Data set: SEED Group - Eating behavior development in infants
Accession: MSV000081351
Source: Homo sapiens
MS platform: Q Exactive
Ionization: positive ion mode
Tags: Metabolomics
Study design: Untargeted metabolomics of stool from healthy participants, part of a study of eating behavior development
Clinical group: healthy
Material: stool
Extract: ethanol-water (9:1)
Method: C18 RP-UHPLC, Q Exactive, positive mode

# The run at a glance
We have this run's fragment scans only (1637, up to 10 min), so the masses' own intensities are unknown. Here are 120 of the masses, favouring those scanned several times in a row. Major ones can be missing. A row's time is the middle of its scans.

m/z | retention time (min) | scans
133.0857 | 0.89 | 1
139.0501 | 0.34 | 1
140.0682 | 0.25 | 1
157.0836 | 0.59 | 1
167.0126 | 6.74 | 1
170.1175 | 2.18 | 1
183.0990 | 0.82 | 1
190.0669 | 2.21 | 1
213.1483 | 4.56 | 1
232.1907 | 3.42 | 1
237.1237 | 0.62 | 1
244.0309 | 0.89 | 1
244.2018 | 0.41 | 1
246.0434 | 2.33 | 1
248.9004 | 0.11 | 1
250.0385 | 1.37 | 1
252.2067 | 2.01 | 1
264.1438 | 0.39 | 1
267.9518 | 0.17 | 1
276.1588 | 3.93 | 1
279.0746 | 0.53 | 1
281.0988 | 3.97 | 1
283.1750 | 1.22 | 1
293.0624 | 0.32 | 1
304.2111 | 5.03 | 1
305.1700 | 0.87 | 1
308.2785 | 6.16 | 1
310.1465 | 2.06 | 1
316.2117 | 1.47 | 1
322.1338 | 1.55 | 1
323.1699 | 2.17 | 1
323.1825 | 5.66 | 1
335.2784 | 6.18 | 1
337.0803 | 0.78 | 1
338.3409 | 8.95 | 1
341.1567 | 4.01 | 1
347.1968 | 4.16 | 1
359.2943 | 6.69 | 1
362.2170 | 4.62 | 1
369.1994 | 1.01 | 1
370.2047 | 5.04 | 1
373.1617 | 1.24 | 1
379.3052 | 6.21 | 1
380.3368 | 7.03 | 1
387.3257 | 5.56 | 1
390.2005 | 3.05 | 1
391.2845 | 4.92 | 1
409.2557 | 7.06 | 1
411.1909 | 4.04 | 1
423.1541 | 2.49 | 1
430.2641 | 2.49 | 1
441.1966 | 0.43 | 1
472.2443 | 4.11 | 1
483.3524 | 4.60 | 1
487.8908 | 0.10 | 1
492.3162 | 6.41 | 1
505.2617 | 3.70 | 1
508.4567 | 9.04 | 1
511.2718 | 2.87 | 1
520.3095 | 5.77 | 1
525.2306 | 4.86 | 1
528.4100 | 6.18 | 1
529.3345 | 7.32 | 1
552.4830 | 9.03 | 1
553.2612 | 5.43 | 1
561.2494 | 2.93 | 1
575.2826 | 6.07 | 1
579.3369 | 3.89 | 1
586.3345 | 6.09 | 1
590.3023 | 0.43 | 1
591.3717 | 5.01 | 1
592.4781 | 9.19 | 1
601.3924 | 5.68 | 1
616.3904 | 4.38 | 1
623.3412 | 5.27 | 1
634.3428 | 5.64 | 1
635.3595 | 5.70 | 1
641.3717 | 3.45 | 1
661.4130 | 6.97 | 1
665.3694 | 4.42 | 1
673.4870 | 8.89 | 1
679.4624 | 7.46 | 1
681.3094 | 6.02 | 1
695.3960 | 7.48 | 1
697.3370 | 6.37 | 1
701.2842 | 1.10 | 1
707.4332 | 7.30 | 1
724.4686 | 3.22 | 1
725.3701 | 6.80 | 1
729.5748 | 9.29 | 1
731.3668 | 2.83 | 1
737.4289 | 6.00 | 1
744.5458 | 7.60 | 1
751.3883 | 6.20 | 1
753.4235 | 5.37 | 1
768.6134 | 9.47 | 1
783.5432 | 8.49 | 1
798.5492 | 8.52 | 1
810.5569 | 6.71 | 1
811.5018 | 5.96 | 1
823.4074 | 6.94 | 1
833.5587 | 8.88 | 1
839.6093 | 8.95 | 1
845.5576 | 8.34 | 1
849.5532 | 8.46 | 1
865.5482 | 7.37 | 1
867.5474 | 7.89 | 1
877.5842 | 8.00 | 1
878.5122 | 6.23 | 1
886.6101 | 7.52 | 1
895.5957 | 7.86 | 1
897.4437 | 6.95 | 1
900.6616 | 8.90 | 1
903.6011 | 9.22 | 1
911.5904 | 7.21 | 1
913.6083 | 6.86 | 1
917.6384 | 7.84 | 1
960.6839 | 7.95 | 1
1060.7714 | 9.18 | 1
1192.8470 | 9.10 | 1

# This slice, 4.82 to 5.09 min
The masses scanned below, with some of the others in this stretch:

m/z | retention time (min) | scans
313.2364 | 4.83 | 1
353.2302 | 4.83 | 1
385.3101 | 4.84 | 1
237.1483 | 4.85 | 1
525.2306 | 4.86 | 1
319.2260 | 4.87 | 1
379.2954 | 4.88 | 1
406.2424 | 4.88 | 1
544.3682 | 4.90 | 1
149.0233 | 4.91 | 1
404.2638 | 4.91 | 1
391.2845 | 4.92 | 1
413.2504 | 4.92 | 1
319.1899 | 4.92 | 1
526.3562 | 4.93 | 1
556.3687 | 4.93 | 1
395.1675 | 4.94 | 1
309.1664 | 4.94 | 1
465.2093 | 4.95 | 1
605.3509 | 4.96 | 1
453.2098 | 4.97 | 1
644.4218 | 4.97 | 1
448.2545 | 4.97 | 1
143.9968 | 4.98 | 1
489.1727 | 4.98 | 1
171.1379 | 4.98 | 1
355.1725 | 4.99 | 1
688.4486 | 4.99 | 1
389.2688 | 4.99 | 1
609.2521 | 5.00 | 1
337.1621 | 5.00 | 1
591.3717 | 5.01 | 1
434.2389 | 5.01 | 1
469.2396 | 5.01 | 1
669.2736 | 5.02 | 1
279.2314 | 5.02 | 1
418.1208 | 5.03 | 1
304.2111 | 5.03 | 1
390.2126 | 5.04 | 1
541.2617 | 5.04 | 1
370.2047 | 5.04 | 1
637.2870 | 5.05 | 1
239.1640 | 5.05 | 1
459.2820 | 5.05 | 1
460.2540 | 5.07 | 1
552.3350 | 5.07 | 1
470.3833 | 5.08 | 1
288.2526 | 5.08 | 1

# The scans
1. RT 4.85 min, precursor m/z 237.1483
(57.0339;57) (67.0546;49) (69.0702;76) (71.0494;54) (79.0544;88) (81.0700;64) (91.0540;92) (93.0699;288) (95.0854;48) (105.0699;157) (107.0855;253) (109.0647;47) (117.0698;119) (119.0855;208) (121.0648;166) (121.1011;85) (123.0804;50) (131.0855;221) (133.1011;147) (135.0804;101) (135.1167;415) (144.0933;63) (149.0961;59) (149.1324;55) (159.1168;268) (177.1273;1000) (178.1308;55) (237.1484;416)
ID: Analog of Jasmonic acid (CCC=CCC1C(=O)CCC1CC(=O)O); mass difference +26.0157, +C2H2. That gives C14H20O3 ([M+H]+). Probably C2H2 more (two carbons and a double bond); the site is not known. The scaffold is a hypothesis.
Assigned peaks: 57.0339: C3H5O+ | 67.0546: C5H7+ | 69.0702: C5H9+ | 71.0494: C4H7O+ | 79.0544: C6H7+ | 81.0700: C6H9+ | 91.0540: C7H7+ | 93.0699: C7H9+ | 95.0854: C7H11+ | 105.0699: C8H9+ | 107.0855: C8H11+ | 109.0647: C7H9O+ | 117.0698: C9H9+ | 119.0855: C9H11+ | 121.0648: C8H9O+ | 121.1011: C9H13+ | 123.0804: C8H11O+ | 131.0855: C10H11+ | 135.0804: C9H11O+ | 135.1167: C10H15+ | 149.0961: C10H13O+ loss of C4H8O2 | 149.1324: C11H17+ loss of C3H4O3 | 159.1168: C12H15+ loss of C2H6O3 | 177.1273: C12H17O+ loss of C2H4O2 | 237.1484: precursor

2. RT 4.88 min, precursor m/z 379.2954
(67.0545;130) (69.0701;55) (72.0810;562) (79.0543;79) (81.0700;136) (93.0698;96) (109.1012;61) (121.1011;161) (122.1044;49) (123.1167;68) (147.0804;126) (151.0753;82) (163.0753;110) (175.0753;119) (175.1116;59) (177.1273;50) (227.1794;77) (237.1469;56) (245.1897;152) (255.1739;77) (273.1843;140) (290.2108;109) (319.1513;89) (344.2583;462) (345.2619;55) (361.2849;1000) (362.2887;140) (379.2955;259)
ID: Ion C22H39N2O3+, likely [M+H]+ of C22H38N2O3; structure open. (p = 0.88).
Assigned peaks: 67.0545: C5H7+ | 69.0701: C5H9+ | 72.0810: C4H10N+ | 79.0543: C6H7+ | 81.0700: C6H9+ | 93.0698: C7H9+ | 109.1012: C8H13+ | 121.1011: C9H13+ | 123.1167: C9H15+ | 147.0804: C10H11O+ | 151.0753: C9H11O2+ | 163.0753: C10H11O2+ | 175.0753: C11H11O2+ | 175.1116: C12H15O+ | 177.1273: C12H17O+ | 245.1897: C17H25O+ | 290.2108: C18H28NO2+ loss of C4H11NO | 344.2583: C22H34NO2+ loss of H2O + NH3 | 361.2849: C22H37N2O2+ loss of H2O | 379.2955: precursor

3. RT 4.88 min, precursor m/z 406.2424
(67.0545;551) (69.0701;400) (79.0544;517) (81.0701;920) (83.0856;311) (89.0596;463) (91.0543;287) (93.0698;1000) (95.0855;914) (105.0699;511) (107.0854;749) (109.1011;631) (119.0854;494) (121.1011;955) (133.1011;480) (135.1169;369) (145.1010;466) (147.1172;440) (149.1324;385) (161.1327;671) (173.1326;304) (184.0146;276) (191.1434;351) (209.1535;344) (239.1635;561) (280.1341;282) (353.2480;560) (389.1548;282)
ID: The ion is C19H36NO8+. (p = 1.00).
Assigned peaks: 67.0545: C5H7+ | 69.0701: C5H9+ | 79.0544: C6H7+ | 81.0701: C6H9+ | 83.0856: C6H11+ | 89.0596: C4H9O2+ | 91.0543: C7H7+ | 93.0698: C7H9+ | 95.0855: C7H11+ | 105.0699: C8H9+ | 107.0854: C8H11+ | 109.1011: C8H13+ | 119.0854: C9H11+ | 121.1011: C9H13+ | 135.1169: C10H15+ | 145.1010: C11H13+ | 147.1172: C11H15+ | 149.1324: C11H17+ | 161.1327: C12H17+ | 173.1326: C13H17+ | 191.1434: C13H19O+ | 209.1535: C13H21O2+ | 239.1635: C14H23O3+

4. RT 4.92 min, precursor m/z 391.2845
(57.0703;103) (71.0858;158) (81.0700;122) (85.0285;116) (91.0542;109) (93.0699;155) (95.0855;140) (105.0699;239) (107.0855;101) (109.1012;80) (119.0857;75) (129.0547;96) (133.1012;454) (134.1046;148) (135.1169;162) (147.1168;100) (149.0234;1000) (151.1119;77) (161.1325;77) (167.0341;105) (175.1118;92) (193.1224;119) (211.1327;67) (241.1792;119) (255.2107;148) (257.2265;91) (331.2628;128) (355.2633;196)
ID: The ion is C24H39O4+. (p = 0.99).
Assigned peaks: 57.0703: C4H9+ | 71.0858: C5H11+ | 81.0700: C6H9+ | 85.0285: C4H5O2+ | 91.0542: C7H7+ | 93.0699: C7H9+ | 95.0855: C7H11+ | 105.0699: C8H9+ | 107.0855: C8H11+ | 109.1012: C8H13+ | 119.0857: C9H11+ | 129.0547: C6H9O3+ | 135.1169: C10H15+ | 147.1168: C11H15+ | 149.0234: C8H5O3+ | 151.1119: C10H15O+ | 161.1325: C12H17+ | 167.0341: C8H7O4+ | 175.1118: C12H15O+ | 193.1224: C12H17O2+ | 211.1327: C12H19O3+ | 241.1792: C14H25O3+ | 255.2107: C19H27+ | 257.2265: C19H29+ | 331.2628: C22H35O2+ loss of C2H4O2 | 355.2633: C24H35O2+ loss of 2 H2O

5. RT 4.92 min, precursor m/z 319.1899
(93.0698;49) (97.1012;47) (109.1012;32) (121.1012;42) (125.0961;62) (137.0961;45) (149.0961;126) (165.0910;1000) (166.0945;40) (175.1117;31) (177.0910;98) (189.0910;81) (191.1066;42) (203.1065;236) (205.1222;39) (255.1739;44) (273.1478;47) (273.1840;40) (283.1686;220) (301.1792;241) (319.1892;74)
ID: The ion is C19H27O4+. (p = 1.00).
Assigned peaks: 93.0698: C7H9+ | 97.1012: C7H13+ | 121.1012: C9H13+ | 125.0961: C8H13O+ | 137.0961: C9H13O+ | 149.0961: C10H13O+ | 165.0910: C10H13O2+ | 177.0910: C11H13O2+ | 189.0910: C12H13O2+ | 191.1066: C12H15O2+ | 203.1065: C13H15O2+ | 255.1739: C18H23O+ loss of CH2O2 + H2O | 273.1478: C17H21O3+ loss of C2H6O | 283.1686: C19H23O2+ loss of 2 H2O | 301.1792: C19H25O3+ loss of H2O | 319.1892: precursor

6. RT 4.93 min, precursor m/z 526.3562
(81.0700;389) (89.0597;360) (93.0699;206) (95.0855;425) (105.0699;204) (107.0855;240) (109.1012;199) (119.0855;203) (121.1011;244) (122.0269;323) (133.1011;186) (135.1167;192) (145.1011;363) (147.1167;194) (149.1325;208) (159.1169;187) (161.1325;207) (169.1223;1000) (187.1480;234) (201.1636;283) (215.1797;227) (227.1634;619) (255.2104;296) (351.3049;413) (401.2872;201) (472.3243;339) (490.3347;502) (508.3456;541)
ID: Ion C29H52NO5S+, likely [M+H]+ of C29H51NO5S; structure open. (p = 0.91). Likely class: Steroids and steroid derivatives.
Assigned peaks: 81.0700: C6H9+ | 93.0699: C7H9+ | 95.0855: C7H11+ | 105.0699: C8H9+ | 107.0855: C8H11+ | 109.1012: C8H13+ | 119.0855: C9H11+ | 121.1011: C9H13+ | 122.0269: C3H8NO2S+ | 135.1167: C10H15+ | 145.1011: C11H13+ | 147.1167: C11H15+ | 149.1325: C11H17+ | 159.1169: C12H15+ | 161.1325: C12H17+ | 169.1223: C10H17O2+ | 187.1480: C14H19+ | 201.1636: C15H21+ | 215.1797: C16H23+ | 227.1634: C13H23O3+ | 255.2104: C19H27+ | 351.3049: C26H39+ | 401.2872: C26H41OS+ | 472.3243: C29H46NO2S+ loss of 3 H2O | 490.3347: C29H48NO3S+ loss of 2 H2O | 508.3456: C29H50NO4S+ loss of H2O

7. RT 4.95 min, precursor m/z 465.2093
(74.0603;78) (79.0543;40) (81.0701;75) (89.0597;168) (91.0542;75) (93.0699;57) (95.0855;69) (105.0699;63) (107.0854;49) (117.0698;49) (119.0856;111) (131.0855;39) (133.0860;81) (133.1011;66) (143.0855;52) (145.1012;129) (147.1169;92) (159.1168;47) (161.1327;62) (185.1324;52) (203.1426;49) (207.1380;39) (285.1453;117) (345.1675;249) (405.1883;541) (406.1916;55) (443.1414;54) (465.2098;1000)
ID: Ion C22H34NaO9+, likely [M+Na]+ of C22H34O9; structure open. (p = 0.96).
Assigned peaks: 79.0543: C6H7+ | 81.0701: C6H9+ | 89.0597: C4H9O2+ | 91.0542: C7H7+ | 93.0699: C7H9+ | 95.0855: C7H11+ | 105.0699: C8H9+ | 107.0854: C8H11+ | 117.0698: C9H9+ | 119.0856: C9H11+ | 131.0855: C10H11+ | 143.0855: C11H11+ | 145.1012: C11H13+ | 147.1169: C11H15+ | 159.1168: C12H15+ | 161.1327: C12H17+ | 185.1324: C14H17+ | 203.1426: C14H19O+ | 207.1380: C13H19O2+ | 285.1453: C16H22NaO3+ | 345.1675: C18H26NaO5+ | 405.1883: C20H30NaO7+ loss of C2H4O2 | 465.2098: precursor

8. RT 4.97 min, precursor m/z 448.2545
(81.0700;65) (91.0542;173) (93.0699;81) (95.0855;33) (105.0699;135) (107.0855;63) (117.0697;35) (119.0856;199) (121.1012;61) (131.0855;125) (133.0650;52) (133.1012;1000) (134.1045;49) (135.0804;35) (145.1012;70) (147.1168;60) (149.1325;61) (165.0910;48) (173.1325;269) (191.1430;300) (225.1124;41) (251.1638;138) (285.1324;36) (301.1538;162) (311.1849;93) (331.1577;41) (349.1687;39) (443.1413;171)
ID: Ion C21H38NO9+, likely [M+NH4]+ of C21H34O9; structure open. (p = 0.96).
Assigned peaks: 81.0700: C6H9+ | 91.0542: C7H7+ | 93.0699: C7H9+ | 105.0699: C8H9+ | 107.0855: C8H11+ | 119.0856: C9H11+ | 121.1012: C9H13+ | 131.0855: C10H11+ | 133.0650: C9H9O+ | 145.1012: C11H13+ | 147.1168: C11H15+ | 149.1325: C11H17+ | 165.0910: C10H13O2+ | 173.1325: C13H17+ | 191.1430: C13H19O+ | 225.1124: C12H17O4+ | 251.1638: C15H23O3+ | 311.1849: C17H27O5+

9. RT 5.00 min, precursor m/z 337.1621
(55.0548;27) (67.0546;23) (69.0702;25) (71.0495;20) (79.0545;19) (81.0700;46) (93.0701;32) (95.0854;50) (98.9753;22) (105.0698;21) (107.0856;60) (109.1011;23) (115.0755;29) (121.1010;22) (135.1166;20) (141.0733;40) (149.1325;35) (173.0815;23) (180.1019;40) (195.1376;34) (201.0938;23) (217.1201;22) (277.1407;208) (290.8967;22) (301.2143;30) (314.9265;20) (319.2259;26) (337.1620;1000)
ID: Ion C16H26NaO6+, likely [M+Na]+ of C16H26O6; structure open. (p = 0.99).
Assigned peaks: 55.0548: C4H7+ | 67.0546: C5H7+ | 69.0702: C5H9+ | 71.0495: C4H7O+ | 79.0545: C6H7+ | 81.0700: C6H9+ | 93.0701: C7H9+ | 95.0854: C7H11+ | 105.0698: C8H9+ | 107.0856: C8H11+ | 109.1011: C8H13+ | 115.0755: C6H11O2+ | 121.1010: C9H13+ | 135.1166: C10H15+ | 149.1325: C11H17+ | 173.0815: C8H13O4+ | 195.1376: C12H19O2+ | 217.1201: C12H18NaO2+ | 277.1407: C14H22NaO4+ loss of C2H4O2 | 337.1620: precursor

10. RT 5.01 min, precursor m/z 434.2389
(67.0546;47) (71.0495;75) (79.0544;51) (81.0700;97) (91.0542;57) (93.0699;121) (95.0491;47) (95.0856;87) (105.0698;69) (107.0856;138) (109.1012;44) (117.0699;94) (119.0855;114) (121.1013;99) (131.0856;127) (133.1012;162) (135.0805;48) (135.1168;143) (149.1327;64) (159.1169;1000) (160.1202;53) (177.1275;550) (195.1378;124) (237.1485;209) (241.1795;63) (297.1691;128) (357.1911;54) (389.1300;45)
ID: Ion C20H36NO9+, likely [M+NH4]+ of C20H32O9; structure open. (p = 0.98). Likely class: Carboxylic acids and derivatives.
Assigned peaks: 67.0546: C5H7+ | 71.0495: C4H7O+ | 79.0544: C6H7+ | 81.0700: C6H9+ | 91.0542: C7H7+ | 93.0699: C7H9+ | 95.0491: C6H7O+ | 95.0856: C7H11+ | 105.0698: C8H9+ | 107.0856: C8H11+ | 109.1012: C8H13+ | 117.0699: C9H9+ | 119.0855: C9H11+ | 121.1013: C9H13+ | 131.0856: C10H11+ | 135.0805: C9H11O+ | 135.1168: C10H15+ | 149.1327: C11H17+ | 159.1169: C12H15+ | 177.1275: C12H17O+ | 195.1378: C12H19O2+ | 237.1485: C14H21O3+ | 241.1795: C14H25O3+ | 297.1691: C16H25O5+ | 357.1911: C18H29O7+ loss of C2H7NO2

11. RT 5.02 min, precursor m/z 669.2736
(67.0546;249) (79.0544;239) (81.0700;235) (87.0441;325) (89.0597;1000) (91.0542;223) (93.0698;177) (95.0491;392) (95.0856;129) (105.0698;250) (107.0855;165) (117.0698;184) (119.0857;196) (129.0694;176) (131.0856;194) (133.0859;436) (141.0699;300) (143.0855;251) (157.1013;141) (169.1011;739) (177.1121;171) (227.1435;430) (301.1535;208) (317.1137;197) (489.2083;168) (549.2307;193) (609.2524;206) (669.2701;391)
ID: Ion formula probably C30H46NaO15+. Another ion of the same compound would help confirm this. (p = 0.66).
Assigned peaks: 67.0546: C5H7+ | 79.0544: C6H7+ | 81.0700: C6H9+ | 87.0441: C4H7O2+ | 89.0597: C4H9O2+ | 91.0542: C7H7+ | 93.0698: C7H9+ | 95.0491: C6H7O+ | 95.0856: C7H11+ | 105.0698: C8H9+ | 107.0855: C8H11+ | 117.0698: C9H9+ | 119.0857: C9H11+ | 129.0694: C10H9+ | 131.0856: C10H11+ | 141.0699: C11H9+ | 143.0855: C11H11+ | 157.1013: C12H13+ | 169.1011: C13H13+ | 177.1121: C8H17O4+ | 227.1435: C16H19O+ | 489.2083: C24H34NaO9+ | 609.2524: C28H42NaO13+ loss of C2H4O2 | 669.2701: precursor

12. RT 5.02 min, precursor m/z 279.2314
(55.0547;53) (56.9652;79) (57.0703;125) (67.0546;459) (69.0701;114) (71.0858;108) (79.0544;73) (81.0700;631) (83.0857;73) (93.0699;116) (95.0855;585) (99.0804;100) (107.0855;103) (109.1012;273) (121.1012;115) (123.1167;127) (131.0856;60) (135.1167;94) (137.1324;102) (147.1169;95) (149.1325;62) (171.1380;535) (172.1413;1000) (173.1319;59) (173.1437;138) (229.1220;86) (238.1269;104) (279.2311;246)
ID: The ion is C18H31O2+. (p = 0.99).
Assigned peaks: 55.0547: C4H7+ | 57.0703: C4H9+ | 67.0546: C5H7+ | 69.0701: C5H9+ | 71.0858: C5H11+ | 79.0544: C6H7+ | 81.0700: C6H9+ | 83.0857: C6H11+ | 93.0699: C7H9+ | 95.0855: C7H11+ | 99.0804: C6H11O+ | 107.0855: C8H11+ | 109.1012: C8H13+ | 121.1012: C9H13+ | 123.1167: C9H15+ | 131.0856: C10H11+ | 135.1167: C10H15+ | 137.1324: C10H17+ | 147.1169: C11H15+ | 149.1325: C11H17+ | 171.1380: C10H19O2+ | 279.2311: precursor

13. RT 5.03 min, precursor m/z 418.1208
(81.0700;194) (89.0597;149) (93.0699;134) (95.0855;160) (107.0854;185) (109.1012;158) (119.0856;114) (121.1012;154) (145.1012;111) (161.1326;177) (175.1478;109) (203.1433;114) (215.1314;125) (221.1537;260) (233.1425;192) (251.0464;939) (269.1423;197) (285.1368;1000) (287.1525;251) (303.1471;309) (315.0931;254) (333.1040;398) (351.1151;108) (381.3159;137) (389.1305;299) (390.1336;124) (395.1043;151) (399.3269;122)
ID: Small ions: 161.1326 C12H17+, 145.1012 C11H13+, 121.1012 C9H13+, 119.0856 C9H11+, 109.1012 C8H13+, 107.0854 C8H11+, 95.0855 C7H11+, 93.0699 C7H9+, 89.0597 C4H9O2+, 81.0700 C6H9+. No confident formula. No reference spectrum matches.

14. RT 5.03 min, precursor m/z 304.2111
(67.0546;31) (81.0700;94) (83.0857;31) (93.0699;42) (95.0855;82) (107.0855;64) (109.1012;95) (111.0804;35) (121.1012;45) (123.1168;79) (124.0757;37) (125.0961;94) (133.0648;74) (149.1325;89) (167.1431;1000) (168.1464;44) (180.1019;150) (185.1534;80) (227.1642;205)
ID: Ion C15H30NO5+, likely [M+NH4]+ of C15H26O5; structure open. (p = 0.81).
Assigned peaks: 81.0700: C6H9+ | 93.0699: C7H9+ | 95.0855: C7H11+ | 107.0855: C8H11+ | 109.1012: C8H13+ | 121.1012: C9H13+ | 123.1168: C9H15+ | 125.0961: C8H13O+ | 133.0648: C9H9O+ | 149.1325: C11H17+ | 167.1431: C11H19O+ | 185.1534: C11H21O2+ | 227.1642: C13H23O3+ loss of C2H7NO2

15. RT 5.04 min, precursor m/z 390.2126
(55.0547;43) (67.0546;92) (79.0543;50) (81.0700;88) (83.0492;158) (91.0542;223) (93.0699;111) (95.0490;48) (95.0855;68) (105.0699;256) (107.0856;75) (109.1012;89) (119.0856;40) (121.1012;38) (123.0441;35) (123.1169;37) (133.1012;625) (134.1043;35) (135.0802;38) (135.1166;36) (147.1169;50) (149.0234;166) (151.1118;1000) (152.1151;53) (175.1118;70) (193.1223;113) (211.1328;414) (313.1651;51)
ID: Ion C18H32NO8+, likely [M+NH4]+ of C18H28O8; structure open. (p = 0.99). Likely class: Carboxylic acids and derivatives.
Assigned peaks: 55.0547: C4H7+ | 67.0546: C5H7+ | 79.0543: C6H7+ | 81.0700: C6H9+ | 83.0492: C5H7O+ | 91.0542: C7H7+ | 93.0699: C7H9+ | 95.0490: C6H7O+ | 95.0855: C7H11+ | 105.0699: C8H9+ | 107.0856: C8H11+ | 109.1012: C8H13+ | 119.0856: C9H11+ | 147.1169: C11H15+ | 149.0234: C8H5O3+ | 151.1118: C10H15O+ | 175.1118: C12H15O+ | 193.1223: C12H17O2+ | 211.1328: C12H19O3+ | 313.1651: C16H25O6+ loss of C2H7NO2

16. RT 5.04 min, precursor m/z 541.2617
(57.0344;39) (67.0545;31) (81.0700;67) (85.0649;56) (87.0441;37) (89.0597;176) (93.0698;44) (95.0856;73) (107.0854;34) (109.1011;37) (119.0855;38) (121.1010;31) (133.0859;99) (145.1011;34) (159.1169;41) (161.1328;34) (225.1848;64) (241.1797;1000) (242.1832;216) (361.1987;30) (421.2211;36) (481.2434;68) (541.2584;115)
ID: Ion formula probably C27H41O11+. A better scan would help confirm this. (p = 0.63).
Assigned peaks: 81.0700: C6H9+ | 85.0649: C5H9O+ | 89.0597: C4H9O2+ | 93.0698: C7H9+ | 95.0856: C7H11+ | 159.1169: C12H15+ | 225.1848: C14H25O2+ | 241.1797: C14H25O3+ | 481.2434: C25H37O9+ loss of C2H4O2 | 541.2584: precursor

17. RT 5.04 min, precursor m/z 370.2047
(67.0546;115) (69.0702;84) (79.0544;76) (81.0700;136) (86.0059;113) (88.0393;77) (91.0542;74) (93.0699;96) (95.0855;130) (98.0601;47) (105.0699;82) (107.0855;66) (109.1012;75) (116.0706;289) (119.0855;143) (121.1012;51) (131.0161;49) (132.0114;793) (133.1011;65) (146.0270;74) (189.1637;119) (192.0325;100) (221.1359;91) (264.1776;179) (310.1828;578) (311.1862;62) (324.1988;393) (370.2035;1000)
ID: Ion C19H32NO4S+, likely [M+H]+ of C19H31NO4S; structure open. (p = 0.88). Likely class: Carboxylic acids and derivatives.
Assigned peaks: 67.0546: C5H7+ | 69.0702: C5H9+ | 79.0544: C6H7+ | 81.0700: C6H9+ | 86.0059: C3H4NS+ | 88.0393: C3H6NO2+ | 91.0542: C7H7+ | 93.0699: C7H9+ | 95.0855: C7H11+ | 98.0601: C5H8NO+ | 105.0699: C8H9+ | 107.0855: C8H11+ | 109.1012: C8H13+ | 116.0706: C5H10NO2+ | 119.0855: C9H11+ | 121.1012: C9H13+ | 131.0161: C5H7O2S+ | 132.0114: C4H6NO2S+ | 146.0270: C5H8NO2S+ | 189.1637: C14H21+ | 192.0325: C6H10NO4S+ | 264.1776: C16H26NS+ | 310.1828: C17H28NO2S+ loss of C2H4O2 | 324.1988: C18H30NO2S+ loss of CH2O2 | 370.2035: precursor

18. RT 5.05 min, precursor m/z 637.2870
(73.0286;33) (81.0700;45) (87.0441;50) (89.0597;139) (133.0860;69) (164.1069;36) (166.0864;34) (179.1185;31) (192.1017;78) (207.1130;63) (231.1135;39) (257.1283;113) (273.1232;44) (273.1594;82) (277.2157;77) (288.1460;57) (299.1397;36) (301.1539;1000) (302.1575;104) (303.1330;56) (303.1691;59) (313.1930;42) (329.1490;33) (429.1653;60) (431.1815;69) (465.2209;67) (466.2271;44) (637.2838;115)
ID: Small ions: 89.0597 C4H9O2+. No confident formula. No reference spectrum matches.

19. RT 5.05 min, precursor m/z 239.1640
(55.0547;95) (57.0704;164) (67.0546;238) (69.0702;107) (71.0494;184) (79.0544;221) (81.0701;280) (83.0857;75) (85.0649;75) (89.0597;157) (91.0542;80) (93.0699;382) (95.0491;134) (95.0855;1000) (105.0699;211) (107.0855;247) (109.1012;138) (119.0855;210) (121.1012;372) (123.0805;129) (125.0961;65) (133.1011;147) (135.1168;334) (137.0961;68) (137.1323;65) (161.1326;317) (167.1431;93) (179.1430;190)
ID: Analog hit: FA 18:3;O | [M+H]+ | delta -56.0626 | -C4H8. Ion C14H23O3+, neutral C14H22O3. Treat the relationship as a lead only.
Assigned peaks: 55.0547: C4H7+ | 57.0704: C4H9+ | 67.0546: C5H7+ | 69.0702: C5H9+ | 71.0494: C4H7O+ | 79.0544: C6H7+ | 81.0701: C6H9+ | 83.0857: C6H11+ | 91.0542: C7H7+ | 93.0699: C7H9+ | 95.0491: C6H7O+ | 95.0855: C7H11+ | 105.0699: C8H9+ | 107.0855: C8H11+ | 109.1012: C8H13+ | 119.0855: C9H11+ | 121.1012: C9H13+ | 123.0805: C8H11O+ | 125.0961: C8H13O+ | 135.1168: C10H15+ | 137.0961: C9H13O+ | 161.1326: C12H17+ loss of C2H6O3 | 179.1430: C12H19O+ loss of C2H4O2

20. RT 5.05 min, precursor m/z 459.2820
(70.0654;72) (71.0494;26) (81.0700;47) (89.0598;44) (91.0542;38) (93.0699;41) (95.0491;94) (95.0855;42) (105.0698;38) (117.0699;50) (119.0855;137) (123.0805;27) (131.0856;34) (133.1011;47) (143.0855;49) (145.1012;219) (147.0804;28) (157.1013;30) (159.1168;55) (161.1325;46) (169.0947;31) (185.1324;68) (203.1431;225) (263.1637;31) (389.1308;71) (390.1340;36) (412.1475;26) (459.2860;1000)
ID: Small ions: 161.1325 C12H17+, 159.1168 C12H15+, 157.1013 C12H13+, 145.1012 C11H13+, 143.0855 C11H11+, 131.0856 C10H11+, 123.0805 C8H11O+, 119.0855 C9H11+, 117.0699 C9H9+, 105.0698 C8H9+, 95.0855 C7H11+, 95.0491 C6H7O+, 93.0699 C7H9+, 91.0542 C7H7+, 89.0598 C4H9O2+, 81.0700 C6H9+, 71.0494 C4H7O+, 70.0654 C4H8N+. Often a marker: 91.0542 (benzyl or tropylium), 89.0598 (polyethylene glycol unit), 70.0654 (proline immonium); isomers are possible. No confident formula. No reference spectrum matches.

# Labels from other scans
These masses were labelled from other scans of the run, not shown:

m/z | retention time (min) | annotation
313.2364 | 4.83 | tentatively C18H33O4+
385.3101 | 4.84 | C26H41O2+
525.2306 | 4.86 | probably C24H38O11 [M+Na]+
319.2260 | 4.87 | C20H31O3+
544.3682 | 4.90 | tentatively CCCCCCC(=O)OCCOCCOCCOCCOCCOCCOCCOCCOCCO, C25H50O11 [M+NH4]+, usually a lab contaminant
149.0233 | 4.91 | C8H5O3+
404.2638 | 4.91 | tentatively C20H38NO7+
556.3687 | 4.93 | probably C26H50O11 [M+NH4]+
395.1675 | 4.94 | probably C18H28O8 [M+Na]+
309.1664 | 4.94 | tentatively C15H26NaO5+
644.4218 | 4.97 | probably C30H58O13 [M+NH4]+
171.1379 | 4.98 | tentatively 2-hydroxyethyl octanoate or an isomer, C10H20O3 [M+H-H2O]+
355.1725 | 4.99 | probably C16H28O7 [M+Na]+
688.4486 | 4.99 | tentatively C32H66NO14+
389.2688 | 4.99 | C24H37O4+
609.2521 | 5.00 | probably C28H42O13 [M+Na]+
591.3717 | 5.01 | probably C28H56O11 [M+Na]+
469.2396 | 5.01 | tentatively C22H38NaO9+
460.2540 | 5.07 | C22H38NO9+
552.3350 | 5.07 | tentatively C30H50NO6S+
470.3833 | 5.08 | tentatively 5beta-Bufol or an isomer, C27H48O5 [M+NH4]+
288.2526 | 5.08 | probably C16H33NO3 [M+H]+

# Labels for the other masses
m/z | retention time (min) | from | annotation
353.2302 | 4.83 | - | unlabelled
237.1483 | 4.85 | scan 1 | probably C14H20O3 [M+H]+
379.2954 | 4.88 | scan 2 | probably C22H38N2O3 [M+H]+
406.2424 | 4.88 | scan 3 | C19H36NO8+
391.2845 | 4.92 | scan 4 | C24H39O4+
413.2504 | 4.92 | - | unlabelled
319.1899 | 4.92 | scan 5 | C19H27O4+
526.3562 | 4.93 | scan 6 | probably C29H51NO5S [M+H]+
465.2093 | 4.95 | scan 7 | probably C22H34O9 [M+Na]+
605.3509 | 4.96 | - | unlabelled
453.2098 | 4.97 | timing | probably [M+Na]+ of the molecule that gives 448.2545 (C21H34O9)
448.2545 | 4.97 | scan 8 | probably C21H34O9 [M+NH4]+
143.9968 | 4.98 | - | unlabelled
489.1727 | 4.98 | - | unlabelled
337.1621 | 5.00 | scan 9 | probably C16H26O6 [M+Na]+
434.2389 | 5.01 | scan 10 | probably C20H32O9 [M+NH4]+
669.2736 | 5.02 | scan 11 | tentatively C30H46NaO15+
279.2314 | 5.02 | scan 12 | C18H31O2+
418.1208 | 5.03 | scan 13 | unlabelled
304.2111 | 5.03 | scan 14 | probably C15H26O5 [M+NH4]+
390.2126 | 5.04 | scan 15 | probably C18H28O8 [M+NH4]+
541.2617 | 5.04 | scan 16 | tentatively C27H41O11+
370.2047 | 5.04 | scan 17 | probably C19H31NO4S [M+H]+
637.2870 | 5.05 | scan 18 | unlabelled
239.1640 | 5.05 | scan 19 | probably C14H22O3 [M+H]+
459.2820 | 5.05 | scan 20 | unlabelled

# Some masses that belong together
- At 4.97 min, 2 masses probably come from one molecule, C21H34O9: 448.2545 [M+NH4]+ and 453.2098 [M+Na]+.